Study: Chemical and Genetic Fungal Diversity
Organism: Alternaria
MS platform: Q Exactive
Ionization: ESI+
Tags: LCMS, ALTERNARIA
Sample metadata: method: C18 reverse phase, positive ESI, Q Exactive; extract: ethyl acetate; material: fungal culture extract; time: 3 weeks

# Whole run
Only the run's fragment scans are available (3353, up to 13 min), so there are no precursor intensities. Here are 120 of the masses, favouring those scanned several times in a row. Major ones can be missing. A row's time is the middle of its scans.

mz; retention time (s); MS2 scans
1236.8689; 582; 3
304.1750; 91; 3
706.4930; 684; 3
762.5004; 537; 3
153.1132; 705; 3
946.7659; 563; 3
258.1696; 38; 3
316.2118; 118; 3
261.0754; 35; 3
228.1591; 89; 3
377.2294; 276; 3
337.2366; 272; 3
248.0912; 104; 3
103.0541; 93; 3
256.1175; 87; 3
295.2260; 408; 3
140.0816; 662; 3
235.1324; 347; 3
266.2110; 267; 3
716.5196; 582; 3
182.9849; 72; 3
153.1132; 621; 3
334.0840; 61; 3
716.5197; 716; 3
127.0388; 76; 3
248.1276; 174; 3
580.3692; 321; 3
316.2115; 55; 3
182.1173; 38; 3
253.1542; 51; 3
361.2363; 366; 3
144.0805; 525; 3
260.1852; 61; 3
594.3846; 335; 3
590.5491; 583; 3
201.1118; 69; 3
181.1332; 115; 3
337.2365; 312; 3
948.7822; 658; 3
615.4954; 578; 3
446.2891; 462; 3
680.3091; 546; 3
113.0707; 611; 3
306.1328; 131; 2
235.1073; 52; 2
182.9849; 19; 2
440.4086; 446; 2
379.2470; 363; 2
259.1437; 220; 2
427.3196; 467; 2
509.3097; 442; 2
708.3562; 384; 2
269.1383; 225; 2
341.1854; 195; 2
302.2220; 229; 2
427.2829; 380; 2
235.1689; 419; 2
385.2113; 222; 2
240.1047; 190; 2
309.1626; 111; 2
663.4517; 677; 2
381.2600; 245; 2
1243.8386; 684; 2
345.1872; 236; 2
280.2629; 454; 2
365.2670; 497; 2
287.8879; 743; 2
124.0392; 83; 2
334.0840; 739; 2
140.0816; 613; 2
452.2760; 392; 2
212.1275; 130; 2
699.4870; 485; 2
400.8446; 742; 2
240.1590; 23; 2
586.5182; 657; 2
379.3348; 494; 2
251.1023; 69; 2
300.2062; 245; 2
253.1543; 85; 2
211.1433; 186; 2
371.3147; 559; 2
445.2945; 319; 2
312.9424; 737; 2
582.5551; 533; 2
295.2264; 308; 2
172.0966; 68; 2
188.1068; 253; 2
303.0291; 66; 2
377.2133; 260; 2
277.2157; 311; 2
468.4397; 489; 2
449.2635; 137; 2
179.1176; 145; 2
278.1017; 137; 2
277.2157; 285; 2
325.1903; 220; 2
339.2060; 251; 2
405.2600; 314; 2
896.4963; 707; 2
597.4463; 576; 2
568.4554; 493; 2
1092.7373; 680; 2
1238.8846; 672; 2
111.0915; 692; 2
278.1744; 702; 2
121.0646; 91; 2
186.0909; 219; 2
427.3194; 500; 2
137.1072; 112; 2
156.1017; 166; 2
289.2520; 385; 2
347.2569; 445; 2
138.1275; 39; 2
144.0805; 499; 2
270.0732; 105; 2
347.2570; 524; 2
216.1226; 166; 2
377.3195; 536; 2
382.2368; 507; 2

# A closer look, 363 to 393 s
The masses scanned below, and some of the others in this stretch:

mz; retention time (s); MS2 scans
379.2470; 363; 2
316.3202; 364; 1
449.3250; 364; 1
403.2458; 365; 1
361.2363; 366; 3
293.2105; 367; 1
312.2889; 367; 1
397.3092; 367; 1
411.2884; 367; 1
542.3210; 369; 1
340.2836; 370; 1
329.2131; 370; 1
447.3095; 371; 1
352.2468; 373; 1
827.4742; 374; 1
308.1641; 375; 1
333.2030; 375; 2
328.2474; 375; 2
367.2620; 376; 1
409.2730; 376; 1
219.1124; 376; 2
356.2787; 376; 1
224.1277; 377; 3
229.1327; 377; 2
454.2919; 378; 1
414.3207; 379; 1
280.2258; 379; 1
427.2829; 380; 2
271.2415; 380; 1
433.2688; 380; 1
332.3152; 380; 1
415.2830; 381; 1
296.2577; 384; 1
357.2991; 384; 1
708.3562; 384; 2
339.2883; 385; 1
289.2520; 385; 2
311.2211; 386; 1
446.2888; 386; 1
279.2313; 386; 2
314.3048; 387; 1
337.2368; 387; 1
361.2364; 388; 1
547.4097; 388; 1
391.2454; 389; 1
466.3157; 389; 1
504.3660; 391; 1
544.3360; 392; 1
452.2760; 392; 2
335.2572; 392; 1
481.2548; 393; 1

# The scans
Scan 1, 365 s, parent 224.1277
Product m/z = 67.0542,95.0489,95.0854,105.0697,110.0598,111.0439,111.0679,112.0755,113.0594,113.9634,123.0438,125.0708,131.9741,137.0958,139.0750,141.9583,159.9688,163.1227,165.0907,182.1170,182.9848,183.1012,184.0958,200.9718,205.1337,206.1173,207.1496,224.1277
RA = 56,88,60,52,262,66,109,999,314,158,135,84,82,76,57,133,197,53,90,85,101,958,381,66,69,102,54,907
Ion formula C12H18NO3+; adduct and structure open.
Fragment ions: 67.0542 C5H7+; 95.0489 C6H7O+; 95.0854 C7H11+; 105.0697 C8H9+; 110.0598 C6H8NO+; 111.0439 C6H7O2+; 112.0755 C6H10NO+; 113.0594 C6H9O2+; 123.0438 C7H7O2+; 137.0958 C9H13O+ (C3H5NO2 lost); 139.0750 C8H11O2+ (C4H7NO lost); 165.0907 C10H13O2+ (C2H5NO lost); 182.1170 C10H16NO2+ (C2H2O lost); 183.1012 C10H15O3+ (C2H3N lost); 184.0958 C9H14NO3+ (C3H4 lost); 206.1173 C12H16NO2+ (H2O lost); 224.1277 C12H18NO3+ (precursor)

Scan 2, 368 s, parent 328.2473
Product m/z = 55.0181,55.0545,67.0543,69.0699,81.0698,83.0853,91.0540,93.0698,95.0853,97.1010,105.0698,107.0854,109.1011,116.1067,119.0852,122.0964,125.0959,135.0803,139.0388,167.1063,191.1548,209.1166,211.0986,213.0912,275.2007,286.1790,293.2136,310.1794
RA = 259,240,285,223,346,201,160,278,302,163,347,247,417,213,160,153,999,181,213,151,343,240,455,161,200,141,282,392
Ion formula C18H34NO4+; adduct and structure open.
Fragment ions: 55.0181 C3H3O+; 55.0545 C4H7+; 67.0543 C5H7+; 69.0699 C5H9+; 81.0698 C6H9+; 83.0853 C6H11+; 91.0540 C7H7+; 93.0698 C7H9+; 95.0853 C7H11+; 97.1010 C7H13+; 105.0698 C8H9+; 107.0854 C8H11+; 109.1011 C8H13+; 119.0852 C9H11+; 125.0959 C8H13O+; 135.0803 C9H11O+; 139.0388 C7H7O3+; 167.1063 C10H15O2+; 275.2007 C18H27O2+ (2 H2O + NH3 lost)

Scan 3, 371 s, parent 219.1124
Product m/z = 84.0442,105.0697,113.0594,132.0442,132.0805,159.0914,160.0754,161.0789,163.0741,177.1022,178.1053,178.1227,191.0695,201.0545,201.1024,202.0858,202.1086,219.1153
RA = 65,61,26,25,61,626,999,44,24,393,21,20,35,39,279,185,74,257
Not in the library, but it fragments like C5:0 Serotonin (CCCCC(=O)NCCc1c[nH]c2ccc(O)cc12) offset by -42.0470 = -C3H6. So [M+H]+ of C12H14N2O2. The formula is firmer than the structure.
Fragment ions: 132.0442 C8H6NO+ (C4H9NO lost); 132.0805 C9H10N+ (C3H5NO2 lost); 159.0914 C10H11N2+ (C2H4O2 lost); 160.0754 C10H10NO+ (C2H5NO lost); 177.1022 C10H13N2O+ (C2H2O lost); 201.1024 C12H13N2O+ (H2O lost); 202.0858 C12H12NO2+ (NH3 lost)

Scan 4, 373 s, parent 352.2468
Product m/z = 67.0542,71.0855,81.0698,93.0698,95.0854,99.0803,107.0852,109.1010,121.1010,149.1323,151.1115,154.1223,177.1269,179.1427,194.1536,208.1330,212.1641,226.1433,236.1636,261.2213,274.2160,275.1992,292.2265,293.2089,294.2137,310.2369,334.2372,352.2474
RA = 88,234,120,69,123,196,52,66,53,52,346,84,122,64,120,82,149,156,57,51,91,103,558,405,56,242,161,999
Ion formula C20H34NO4+; adduct and structure open.
Fragment ions: 67.0542 C5H7+; 71.0855 C5H11+; 81.0698 C6H9+; 93.0698 C7H9+; 95.0854 C7H11+; 99.0803 C6H11O+; 107.0852 C8H11+; 109.1010 C8H13+; 121.1010 C9H13+; 149.1323 C11H17+; 151.1115 C10H15O+; 154.1223 C9H16NO+; 177.1269 C12H17O+; 179.1427 C12H19O+; 194.1536 C12H20NO+; 208.1330 C12H18NO2+; 212.1641 C12H22NO2+; 226.1433 C12H20NO3+; 236.1636 C14H22NO2+; 261.2213 C18H29O+ (C2H5NO3 lost); 274.2160 C18H28NO+ (C2H6O3 lost); 275.1992 C18H27O2+ (C2H7NO2 lost); 292.2265 C18H30NO2+ (C2H4O2 lost); 310.2369 C18H32NO3+ (C2H2O lost); 334.2372 C20H32NO3+ (H2O lost); 352.2474 C20H34NO4+ (precursor)

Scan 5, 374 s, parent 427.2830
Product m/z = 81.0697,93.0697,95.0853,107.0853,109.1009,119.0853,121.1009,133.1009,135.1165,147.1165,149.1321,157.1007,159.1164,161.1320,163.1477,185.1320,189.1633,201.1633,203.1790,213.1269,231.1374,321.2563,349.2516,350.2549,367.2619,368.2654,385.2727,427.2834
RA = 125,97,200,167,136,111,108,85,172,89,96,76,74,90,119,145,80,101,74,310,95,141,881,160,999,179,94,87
Ion formula C27H39O4+; adduct and structure open.
Fragment ions: 81.0697 C6H9+; 93.0697 C7H9+; 95.0853 C7H11+; 107.0853 C8H11+; 109.1009 C8H13+; 119.0853 C9H11+; 121.1009 C9H13+; 133.1009 C10H13+; 135.1165 C10H15+; 147.1165 C11H15+; 149.1321 C11H17+; 157.1007 C12H13+; 159.1164 C12H15+; 161.1320 C12H17+; 163.1477 C12H19+; 185.1320 C14H17+; 189.1633 C14H21+; 201.1633 C15H21+; 203.1790 C15H23+; 213.1269 C15H17O+; 231.1374 C15H19O2+; 321.2563 C24H33+; 349.2516 C25H33O+ (C2H6O3 lost); 367.2619 C25H35O2+ (C2H4O2 lost); 385.2727 C25H37O3+ (C2H2O lost); 427.2834 C27H39O4+ (precursor)

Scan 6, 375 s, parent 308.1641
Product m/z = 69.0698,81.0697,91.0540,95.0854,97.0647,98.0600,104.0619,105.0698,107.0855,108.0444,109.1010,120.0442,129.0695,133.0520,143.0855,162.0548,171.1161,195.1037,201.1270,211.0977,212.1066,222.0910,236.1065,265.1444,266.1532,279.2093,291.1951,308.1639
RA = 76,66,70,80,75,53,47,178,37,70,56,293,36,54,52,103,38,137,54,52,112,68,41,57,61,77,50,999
Ion formula probably C20H22NO2+.
Fragment ions: 69.0698 C5H9+; 81.0697 C6H9+; 91.0540 C7H7+; 95.0854 C7H11+; 97.0647 C6H9O+; 98.0600 C5H8NO+; 104.0619 C8H8+•; 105.0698 C8H9+; 107.0855 C8H11+; 108.0444 C6H6NO+; 109.1010 C8H13+; 120.0442 C7H6NO+; 129.0695 C10H9+; 133.0520 C8H7NO+•; 143.0855 C11H11+; 162.0548 C9H8NO2+; 171.1161 C13H15+; 195.1037 C14H13N+•; 201.1270 C14H17O+; 212.1066 C14H14NO+ (C6H8O lost); 222.0910 C15H12NO+ (C5H10O lost); 236.1065 C16H14NO+ (C4H8O lost); 266.1532 C18H20NO+ (C2H2O lost); 308.1639 C20H22NO2+ (precursor)

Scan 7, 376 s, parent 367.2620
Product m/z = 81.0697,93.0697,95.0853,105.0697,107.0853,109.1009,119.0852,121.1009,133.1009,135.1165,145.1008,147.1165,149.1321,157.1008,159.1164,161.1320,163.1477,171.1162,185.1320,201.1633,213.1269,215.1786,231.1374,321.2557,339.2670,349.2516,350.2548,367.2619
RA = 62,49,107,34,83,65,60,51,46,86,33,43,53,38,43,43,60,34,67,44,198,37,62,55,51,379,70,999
Ion formula C25H35O2+; adduct and structure open. Likely class: Prenol lipids.
Fragment ions: 81.0697 C6H9+; 93.0697 C7H9+; 95.0853 C7H11+; 105.0697 C8H9+; 107.0853 C8H11+; 109.1009 C8H13+; 119.0852 C9H11+; 121.1009 C9H13+; 133.1009 C10H13+; 135.1165 C10H15+; 145.1008 C11H13+; 147.1165 C11H15+; 149.1321 C11H17+; 157.1008 C12H13+; 159.1164 C12H15+; 161.1320 C12H17+; 163.1477 C12H19+; 171.1162 C13H15+; 185.1320 C14H17+; 201.1633 C15H21+; 213.1269 C15H17O+; 215.1786 C16H23+; 231.1374 C15H19O2+; 339.2670 C24H35O+ (CO lost); 349.2516 C25H33O+ (H2O lost); 367.2619 C25H35O2+ (precursor)

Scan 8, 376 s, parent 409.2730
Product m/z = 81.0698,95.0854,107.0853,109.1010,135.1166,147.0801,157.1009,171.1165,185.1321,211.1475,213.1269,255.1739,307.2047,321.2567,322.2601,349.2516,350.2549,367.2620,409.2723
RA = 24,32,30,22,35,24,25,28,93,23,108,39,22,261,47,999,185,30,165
Ion formula C27H37O3+; adduct and structure open.
Fragment ions: 185.1321 C14H17+; 213.1269 C15H17O+; 321.2567 C24H33+ (C3H4O3 lost); 349.2516 C25H33O+ (C2H4O2 lost); 409.2723 C27H37O3+ (precursor)

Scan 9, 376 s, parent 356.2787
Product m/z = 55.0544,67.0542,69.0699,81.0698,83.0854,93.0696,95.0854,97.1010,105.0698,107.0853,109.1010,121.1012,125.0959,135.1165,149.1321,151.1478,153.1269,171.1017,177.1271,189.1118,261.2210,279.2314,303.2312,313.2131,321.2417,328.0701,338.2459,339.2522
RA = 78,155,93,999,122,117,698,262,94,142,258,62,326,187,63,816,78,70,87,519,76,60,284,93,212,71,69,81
C20H38NO4+; most likely C20H34O4 as [M+NH4]+. No structure assigned.
Fragment ions: 55.0544 C4H7+; 67.0542 C5H7+; 69.0699 C5H9+; 81.0698 C6H9+; 83.0854 C6H11+; 93.0696 C7H9+; 95.0854 C7H11+; 97.1010 C7H13+; 105.0698 C8H9+; 107.0853 C8H11+; 109.1010 C8H13+; 121.1012 C9H13+; 125.0959 C8H13O+; 135.1165 C10H15+; 149.1321 C11H17+; 151.1478 C11H19+; 153.1269 C10H17O+; 171.1017 C9H15O3+; 177.1271 C12H17O+; 189.1118 C9H17O4+; 261.2210 C18H29O+; 279.2314 C18H31O2+ (C2H7NO2 lost); 303.2312 C20H31O2+ (2 H2O + NH3 lost); 321.2417 C20H33O3+ (H2O + NH3 lost); 339.2522 C20H35O4+ (NH3 lost)

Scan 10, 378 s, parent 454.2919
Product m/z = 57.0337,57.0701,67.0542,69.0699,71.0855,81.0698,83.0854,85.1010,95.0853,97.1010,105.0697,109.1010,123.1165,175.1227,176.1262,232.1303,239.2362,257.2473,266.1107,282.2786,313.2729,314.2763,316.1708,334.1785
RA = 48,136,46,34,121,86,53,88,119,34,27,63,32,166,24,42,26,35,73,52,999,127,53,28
LPE 16:0, C21H44NO7P, [M+H]+; lysophosphatidylethanolamine by its class-specific fragments.
Fragment ions: 57.0337 C3H5O+; 57.0701 C4H9+; 67.0542 C5H7+; 71.0855 C5H11+; 81.0698 C6H9+; 83.0854 C6H11+; 85.1010 C6H13+; 95.0853 C7H11+; 109.1010 C8H13+; 282.2786 C18H36NO+; 313.2729 C19H37O3+

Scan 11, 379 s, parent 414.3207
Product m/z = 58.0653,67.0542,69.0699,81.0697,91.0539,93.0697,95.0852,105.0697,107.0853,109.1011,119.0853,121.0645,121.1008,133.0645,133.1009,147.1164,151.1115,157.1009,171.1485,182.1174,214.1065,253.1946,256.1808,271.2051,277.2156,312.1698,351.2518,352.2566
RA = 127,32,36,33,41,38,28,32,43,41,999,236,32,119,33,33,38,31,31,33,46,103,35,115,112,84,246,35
Ion formula probably C23H44NO5+.
Fragment ions: 58.0653 C3H8N+; 91.0539 C7H7+; 107.0853 C8H11+; 109.1011 C8H13+; 119.0853 C9H11+; 121.0645 C8H9O+; 133.0645 C9H9O+; 214.1065 C10H16NO4+; 351.2518 C21H35O4+

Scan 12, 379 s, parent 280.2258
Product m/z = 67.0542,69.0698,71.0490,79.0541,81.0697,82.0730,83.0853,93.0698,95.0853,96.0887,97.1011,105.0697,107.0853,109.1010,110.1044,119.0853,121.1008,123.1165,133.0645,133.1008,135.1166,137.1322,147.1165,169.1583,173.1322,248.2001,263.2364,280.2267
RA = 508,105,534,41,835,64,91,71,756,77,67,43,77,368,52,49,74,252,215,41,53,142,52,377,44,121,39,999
Precursor loses CH4O to 248.2001. Tentative formulas, best first: C17H30NO2+ 0.52. If C17H30NO2+: fragment formulas: 248.2001 C16H26NO+, 169.1583 C11H21O+, 147.1165 C11H15+, 137.1322 C10H17+, 135.1166 C10H15+, 133.1008 C10H13+, 133.0645 C9H9O+, 123.1165 C9H15+, 121.1008 C9H13+, 119.0853 C9H11+, 109.1010 C8H13+, 107.0853 C8H11+, 105.0697 C8H9+, 97.1011 C7H13+, 95.0853 C7H11+, 93.0698 C7H9+, 83.0853 C6H11+, 81.0697 C6H9+, 79.0541 C6H7+, 71.0490 C4H7O+, 69.0698 C5H9+, 67.0542 C5H7+. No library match.

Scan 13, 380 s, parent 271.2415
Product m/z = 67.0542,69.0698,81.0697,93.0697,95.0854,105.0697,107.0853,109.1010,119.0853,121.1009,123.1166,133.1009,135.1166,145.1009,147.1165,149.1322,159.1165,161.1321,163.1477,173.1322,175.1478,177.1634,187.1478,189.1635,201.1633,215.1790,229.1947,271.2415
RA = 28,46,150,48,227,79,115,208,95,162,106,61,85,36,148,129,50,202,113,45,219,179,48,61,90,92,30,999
Ion formula C20H31+; adduct and structure open.
Fragment ions: 67.0542 C5H7+; 69.0698 C5H9+; 81.0697 C6H9+; 93.0697 C7H9+; 95.0854 C7H11+; 105.0697 C8H9+; 107.0853 C8H11+; 109.1010 C8H13+; 119.0853 C9H11+; 121.1009 C9H13+; 123.1166 C9H15+; 133.1009 C10H13+; 135.1166 C10H15+; 145.1009 C11H13+; 147.1165 C11H15+; 149.1322 C11H17+; 159.1165 C12H15+; 161.1321 C12H17+; 163.1477 C12H19+; 173.1322 C13H17+ (C7H14 lost); 175.1478 C13H19+ (C7H12 lost); 177.1634 C13H21+ (C7H10 lost); 187.1478 C14H19+ (C6H12 lost); 189.1635 C14H21+ (C6H10 lost); 201.1633 C15H21+ (C5H10 lost); 215.1790 C16H23+ (C4H8 lost); 229.1947 C17H25+ (C3H6 lost); 271.2415 C20H31+ (precursor)

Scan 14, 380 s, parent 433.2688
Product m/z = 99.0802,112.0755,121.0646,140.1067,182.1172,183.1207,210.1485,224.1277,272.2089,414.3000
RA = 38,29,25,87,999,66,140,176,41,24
Ion formula probably C24H37N2O5+.
Fragment ions: 140.1067 C8H14NO+; 182.1172 C10H16NO2+; 210.1485 C12H20NO2+; 224.1277 C12H18NO3+

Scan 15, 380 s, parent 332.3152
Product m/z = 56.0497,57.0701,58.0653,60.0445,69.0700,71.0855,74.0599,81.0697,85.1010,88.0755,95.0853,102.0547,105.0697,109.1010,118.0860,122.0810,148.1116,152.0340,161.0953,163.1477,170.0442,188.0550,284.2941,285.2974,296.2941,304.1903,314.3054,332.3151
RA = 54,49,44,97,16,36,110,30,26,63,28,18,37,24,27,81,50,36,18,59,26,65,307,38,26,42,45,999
Ion formula probably C19H42NO3+.
Fragment ions: 56.0497 C3H6N+; 57.0701 C4H9+; 58.0653 C3H8N+; 60.0445 C2H6NO+; 69.0700 C5H9+; 71.0855 C5H11+; 74.0599 C3H8NO+; 81.0697 C6H9+; 85.1010 C6H13+; 88.0755 C4H10NO+; 95.0853 C7H11+; 102.0547 C4H8NO2+; 105.0697 C8H9+; 109.1010 C8H13+; 118.0860 C5H12NO2+; 122.0810 C4H12NO3+; 163.1477 C12H19+; 284.2941 C18H38NO+ (CH4O2 lost); 296.2941 C19H38NO+ (2 H2O lost); 314.3054 C19H40NO2+ (H2O lost); 332.3151 C19H42NO3+ (precursor)

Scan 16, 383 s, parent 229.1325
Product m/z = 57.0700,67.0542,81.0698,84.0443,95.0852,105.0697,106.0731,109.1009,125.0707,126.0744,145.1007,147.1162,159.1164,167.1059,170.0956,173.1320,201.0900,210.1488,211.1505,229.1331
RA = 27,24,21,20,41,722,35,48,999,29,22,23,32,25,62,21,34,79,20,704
C14H17N2O+; most likely C14H16N2O as [M+H]+. No structure assigned.
Fragment ions: 95.0852 C7H11+; 105.0697 C8H9+; 109.1009 C8H13+; 125.0707 C6H9N2O+; 170.0956 C12H12N+ (C2H5NO lost); 229.1331 C14H17N2O+ (precursor)

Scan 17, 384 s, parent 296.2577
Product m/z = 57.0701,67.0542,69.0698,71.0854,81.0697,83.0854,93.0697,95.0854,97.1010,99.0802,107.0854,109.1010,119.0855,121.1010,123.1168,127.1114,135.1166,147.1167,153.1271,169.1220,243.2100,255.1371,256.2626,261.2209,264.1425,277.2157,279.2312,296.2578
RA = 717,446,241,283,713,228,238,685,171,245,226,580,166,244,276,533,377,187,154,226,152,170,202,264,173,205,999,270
Ion formula C18H34NO2+; adduct and structure open.
Fragment ions: 57.0701 C4H9+; 67.0542 C5H7+; 69.0698 C5H9+; 71.0854 C5H11+; 81.0697 C6H9+; 83.0854 C6H11+; 93.0697 C7H9+; 95.0854 C7H11+; 97.1010 C7H13+; 99.0802 C6H11O+; 107.0854 C8H11+; 109.1010 C8H13+; 119.0855 C9H11+; 121.1010 C9H13+; 123.1168 C9H15+; 127.1114 C8H15O+; 135.1166 C10H15+; 147.1167 C11H15+; 153.1271 C10H17O+; 169.1220 C10H17O2+; 243.2100 C18H27+ (2 H2O + NH3 lost); 261.2209 C18H29O+ (H2O + NH3 lost); 279.2312 C18H31O2+ (NH3 lost); 296.2578 C18H34NO2+ (precursor)

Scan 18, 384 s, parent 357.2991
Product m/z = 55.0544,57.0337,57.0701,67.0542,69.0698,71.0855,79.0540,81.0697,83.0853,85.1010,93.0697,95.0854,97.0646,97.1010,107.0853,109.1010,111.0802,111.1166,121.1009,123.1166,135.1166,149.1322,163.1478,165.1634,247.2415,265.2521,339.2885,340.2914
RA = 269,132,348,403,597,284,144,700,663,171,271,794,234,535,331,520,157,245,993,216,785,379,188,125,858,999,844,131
[M+H]+ of MG 18:1, C21H40O4; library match, given at the level the spectrum supports. The chain is known only by its carbons and double bonds. (monoacylglycerol).
Fragment ions: 55.0544 C4H7+; 57.0337 C3H5O+; 57.0701 C4H9+; 67.0542 C5H7+; 69.0698 C5H9+; 71.0855 C5H11+; 79.0540 C6H7+; 81.0697 C6H9+; 83.0853 C6H11+; 85.1010 C6H13+; 93.0697 C7H9+; 95.0854 C7H11+; 97.0646 C6H9O+; 97.1010 C7H13+; 107.0853 C8H11+; 109.1010 C8H13+; 111.0802 C7H11O+; 111.1166 C8H15+; 121.1009 C9H13+; 123.1166 C9H15+; 135.1166 C10H15+; 149.1322 C11H17+; 163.1478 C12H19+; 165.1634 C12H21+; 247.2415 C18H31+; 265.2521 C18H33O+ (C3H8O3 lost); 339.2885 C21H39O3+ (H2O lost)

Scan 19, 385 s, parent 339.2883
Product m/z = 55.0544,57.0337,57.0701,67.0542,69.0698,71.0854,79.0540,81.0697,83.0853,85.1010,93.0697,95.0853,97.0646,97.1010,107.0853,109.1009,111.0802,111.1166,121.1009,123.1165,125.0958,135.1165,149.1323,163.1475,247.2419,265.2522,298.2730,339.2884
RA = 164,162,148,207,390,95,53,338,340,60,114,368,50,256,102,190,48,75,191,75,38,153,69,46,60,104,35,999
Comes out with scan 18, and together they fit one molecule, C21H40O4, as [M+H]+ there and [M+H-H2O]+ here. So this ion is probably C21H39O3+.
Fragment ions: 55.0544 C4H7+; 57.0337 C3H5O+; 57.0701 C4H9+; 67.0542 C5H7+; 69.0698 C5H9+; 71.0854 C5H11+; 79.0540 C6H7+; 81.0697 C6H9+; 83.0853 C6H11+; 85.1010 C6H13+; 93.0697 C7H9+; 95.0853 C7H11+; 97.0646 C6H9O+; 97.1010 C7H13+; 107.0853 C8H11+; 109.1009 C8H13+; 111.0802 C7H11O+; 111.1166 C8H15+; 121.1009 C9H13+; 123.1165 C9H15+; 125.0958 C8H13O+; 135.1165 C10H15+; 149.1323 C11H17+; 163.1475 C12H19+; 247.2419 C18H31+ (C3H8O3 lost); 265.2522 C18H33O+ (C3H6O2 lost); 339.2884 C21H39O3+ (precursor)

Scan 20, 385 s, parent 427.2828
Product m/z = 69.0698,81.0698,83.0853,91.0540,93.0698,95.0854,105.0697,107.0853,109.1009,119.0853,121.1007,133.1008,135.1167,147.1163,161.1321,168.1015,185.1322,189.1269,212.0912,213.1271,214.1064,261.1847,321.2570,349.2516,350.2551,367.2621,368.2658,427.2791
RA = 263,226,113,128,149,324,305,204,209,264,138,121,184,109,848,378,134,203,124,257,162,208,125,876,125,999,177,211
Ion formula C27H39O4+; adduct and structure open.
Fragment ions: 69.0698 C5H9+; 81.0698 C6H9+; 83.0853 C6H11+; 91.0540 C7H7+; 93.0698 C7H9+; 95.0854 C7H11+; 105.0697 C8H9+; 107.0853 C8H11+; 109.1009 C8H13+; 119.0853 C9H11+; 121.1007 C9H13+; 133.1008 C10H13+; 135.1167 C10H15+; 147.1163 C11H15+; 161.1321 C12H17+; 185.1322 C14H17+; 189.1269 C13H17O+; 213.1271 C15H17O+; 261.1847 C17H25O2+; 321.2570 C24H33+; 349.2516 C25H33O+ (C2H6O3 lost); 367.2621 C25H35O2+ (C2H4O2 lost); 427.2791 C27H39O4+ (precursor)

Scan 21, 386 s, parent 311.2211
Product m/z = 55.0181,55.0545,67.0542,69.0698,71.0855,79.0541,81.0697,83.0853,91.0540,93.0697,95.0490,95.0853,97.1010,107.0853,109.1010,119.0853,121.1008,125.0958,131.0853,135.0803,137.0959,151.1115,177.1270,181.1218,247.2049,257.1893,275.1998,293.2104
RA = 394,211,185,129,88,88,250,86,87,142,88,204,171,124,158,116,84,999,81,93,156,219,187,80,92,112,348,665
Ion formula C18H31O4+; adduct and structure open.
Fragment ions: 55.0181 C3H3O+; 55.0545 C4H7+; 67.0542 C5H7+; 69.0698 C5H9+; 71.0855 C5H11+; 79.0541 C6H7+; 81.0697 C6H9+; 83.0853 C6H11+; 91.0540 C7H7+; 93.0697 C7H9+; 95.0490 C6H7O+; 95.0853 C7H11+; 97.1010 C7H13+; 107.0853 C8H11+; 109.1010 C8H13+; 119.0853 C9H11+; 121.1008 C9H13+; 125.0958 C8H13O+; 131.0853 C10H11+; 135.0803 C9H11O+; 137.0959 C9H13O+; 151.1115 C10H15O+; 177.1270 C12H17O+; 181.1218 C11H17O2+; 247.2049 C17H27O+ (CH2O2 + H2O lost); 257.1893 C18H25O+ (3 H2O lost); 275.1998 C18H27O2+ (2 H2O lost); 293.2104 C18H29O3+ (H2O lost)

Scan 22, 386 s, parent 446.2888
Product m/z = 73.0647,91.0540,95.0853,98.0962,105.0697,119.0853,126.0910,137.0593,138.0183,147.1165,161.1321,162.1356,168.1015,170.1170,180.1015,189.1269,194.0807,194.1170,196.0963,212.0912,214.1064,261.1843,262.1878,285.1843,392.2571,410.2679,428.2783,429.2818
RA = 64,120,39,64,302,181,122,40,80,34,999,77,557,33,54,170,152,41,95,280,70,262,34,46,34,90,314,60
Ion formula C26H40NO5+; adduct and structure open.
Fragment ions: 73.0647 C4H9O+; 91.0540 C7H7+; 98.0962 C6H12N+; 105.0697 C8H9+; 119.0853 C9H11+; 126.0910 C7H12NO+; 138.0183 C6H4NO3+; 161.1321 C12H17+; 168.1015 C9H14NO2+; 180.1015 C10H14NO2+; 189.1269 C13H17O+; 194.0807 C10H12NO3+; 194.1170 C11H16NO2+; 196.0963 C10H14NO3+; 212.0912 C10H14NO4+; 214.1064 C10H16NO4+; 261.1843 C17H25O2+; 285.1843 C19H25O2+; 410.2679 C26H36NO3+ (2 H2O lost); 428.2783 C26H38NO4+ (H2O lost)

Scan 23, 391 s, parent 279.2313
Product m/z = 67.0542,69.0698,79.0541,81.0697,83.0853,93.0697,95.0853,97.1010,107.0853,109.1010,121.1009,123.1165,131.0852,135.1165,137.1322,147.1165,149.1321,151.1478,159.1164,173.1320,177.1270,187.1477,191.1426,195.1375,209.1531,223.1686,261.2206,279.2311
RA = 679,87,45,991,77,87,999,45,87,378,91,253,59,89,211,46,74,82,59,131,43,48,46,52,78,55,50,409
Ion formula C18H31O2+; adduct and structure open. Likely class: Fatty Acyls.
Fragment ions: 67.0542 C5H7+; 69.0698 C5H9+; 79.0541 C6H7+; 81.0697 C6H9+; 83.0853 C6H11+; 93.0697 C7H9+; 95.0853 C7H11+; 97.1010 C7H13+; 107.0853 C8H11+; 109.1010 C8H13+; 121.1009 C9H13+; 123.1165 C9H15+; 131.0852 C10H11+; 135.1165 C10H15+; 137.1322 C10H17+; 147.1165 C11H15+; 149.1321 C11H17+; 151.1478 C11H19+; 177.1270 C12H17O+; 191.1426 C13H19O+ (C5H12O lost); 195.1375 C12H19O2+ (C6H12 lost); 209.1531 C13H21O2+ (C5H10 lost); 223.1686 C14H23O2+ (C4H8 lost); 261.2206 C18H29O+ (H2O lost); 279.2311 C18H31O2+ (precursor)

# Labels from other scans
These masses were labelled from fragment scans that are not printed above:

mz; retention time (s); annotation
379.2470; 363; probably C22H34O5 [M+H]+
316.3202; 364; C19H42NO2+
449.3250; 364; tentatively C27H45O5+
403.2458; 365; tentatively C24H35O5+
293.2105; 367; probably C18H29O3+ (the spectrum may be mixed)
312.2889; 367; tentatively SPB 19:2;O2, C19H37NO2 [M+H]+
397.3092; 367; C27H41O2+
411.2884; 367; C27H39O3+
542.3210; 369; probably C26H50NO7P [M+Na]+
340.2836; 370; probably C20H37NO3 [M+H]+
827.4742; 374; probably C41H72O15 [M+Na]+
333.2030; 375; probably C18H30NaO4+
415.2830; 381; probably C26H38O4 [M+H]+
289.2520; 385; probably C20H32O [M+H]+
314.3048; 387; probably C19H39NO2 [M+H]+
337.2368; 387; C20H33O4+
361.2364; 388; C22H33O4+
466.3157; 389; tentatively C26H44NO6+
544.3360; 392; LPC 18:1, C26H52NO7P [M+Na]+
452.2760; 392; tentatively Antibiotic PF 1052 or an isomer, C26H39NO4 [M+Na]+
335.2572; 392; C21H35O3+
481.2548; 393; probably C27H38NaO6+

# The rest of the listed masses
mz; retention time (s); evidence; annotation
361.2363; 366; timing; probably [M+H-H2O]+ of the molecule that gives 379.2470 (C22H34O5)
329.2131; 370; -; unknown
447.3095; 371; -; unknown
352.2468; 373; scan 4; C20H34NO4+
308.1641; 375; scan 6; tentatively C20H22NO2+
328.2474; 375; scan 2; C18H34NO4+
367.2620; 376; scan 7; C25H35O2+
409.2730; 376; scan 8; C27H37O3+
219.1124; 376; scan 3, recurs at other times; probably C12H14N2O2 [M+H]+ (perhaps background, or a peak's tail)
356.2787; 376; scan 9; probably C20H34O4 [M+NH4]+
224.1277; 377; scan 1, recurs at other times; C12H18NO3+ (perhaps background, or a peak's tail)
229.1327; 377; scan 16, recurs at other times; probably C14H16N2O [M+H]+ (perhaps background, or a peak's tail)
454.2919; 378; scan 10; LPE 16:0, C21H44NO7P [M+H]+
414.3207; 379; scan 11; tentatively C23H44NO5+
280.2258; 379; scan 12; unknown
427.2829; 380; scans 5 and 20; C27H39O4+
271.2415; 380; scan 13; C20H31+
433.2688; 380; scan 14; tentatively C24H37N2O5+
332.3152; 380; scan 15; tentatively C19H42NO3+
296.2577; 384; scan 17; C18H34NO2+
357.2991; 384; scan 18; putatively MG 18:1, C21H40O4 [M+H]+
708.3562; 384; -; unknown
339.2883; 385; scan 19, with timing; probably [M+H-H2O]+ of the molecule that gives 357.2991 (putatively MG 18:1)
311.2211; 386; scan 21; C18H31O4+
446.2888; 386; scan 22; C26H40NO5+
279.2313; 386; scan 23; C18H31O2+
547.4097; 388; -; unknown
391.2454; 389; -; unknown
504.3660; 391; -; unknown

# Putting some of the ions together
- At 363 s, 2 masses probably come from one molecule, C22H34O5: 379.2470 [M+H]+ and 361.2363 [M+H-H2O]+.
- At 384 s, 2 masses probably come from one molecule, putatively MG 18:1 (C21H40O4): 357.2991 [M+H]+ and 339.2883 [M+H-H2O]+.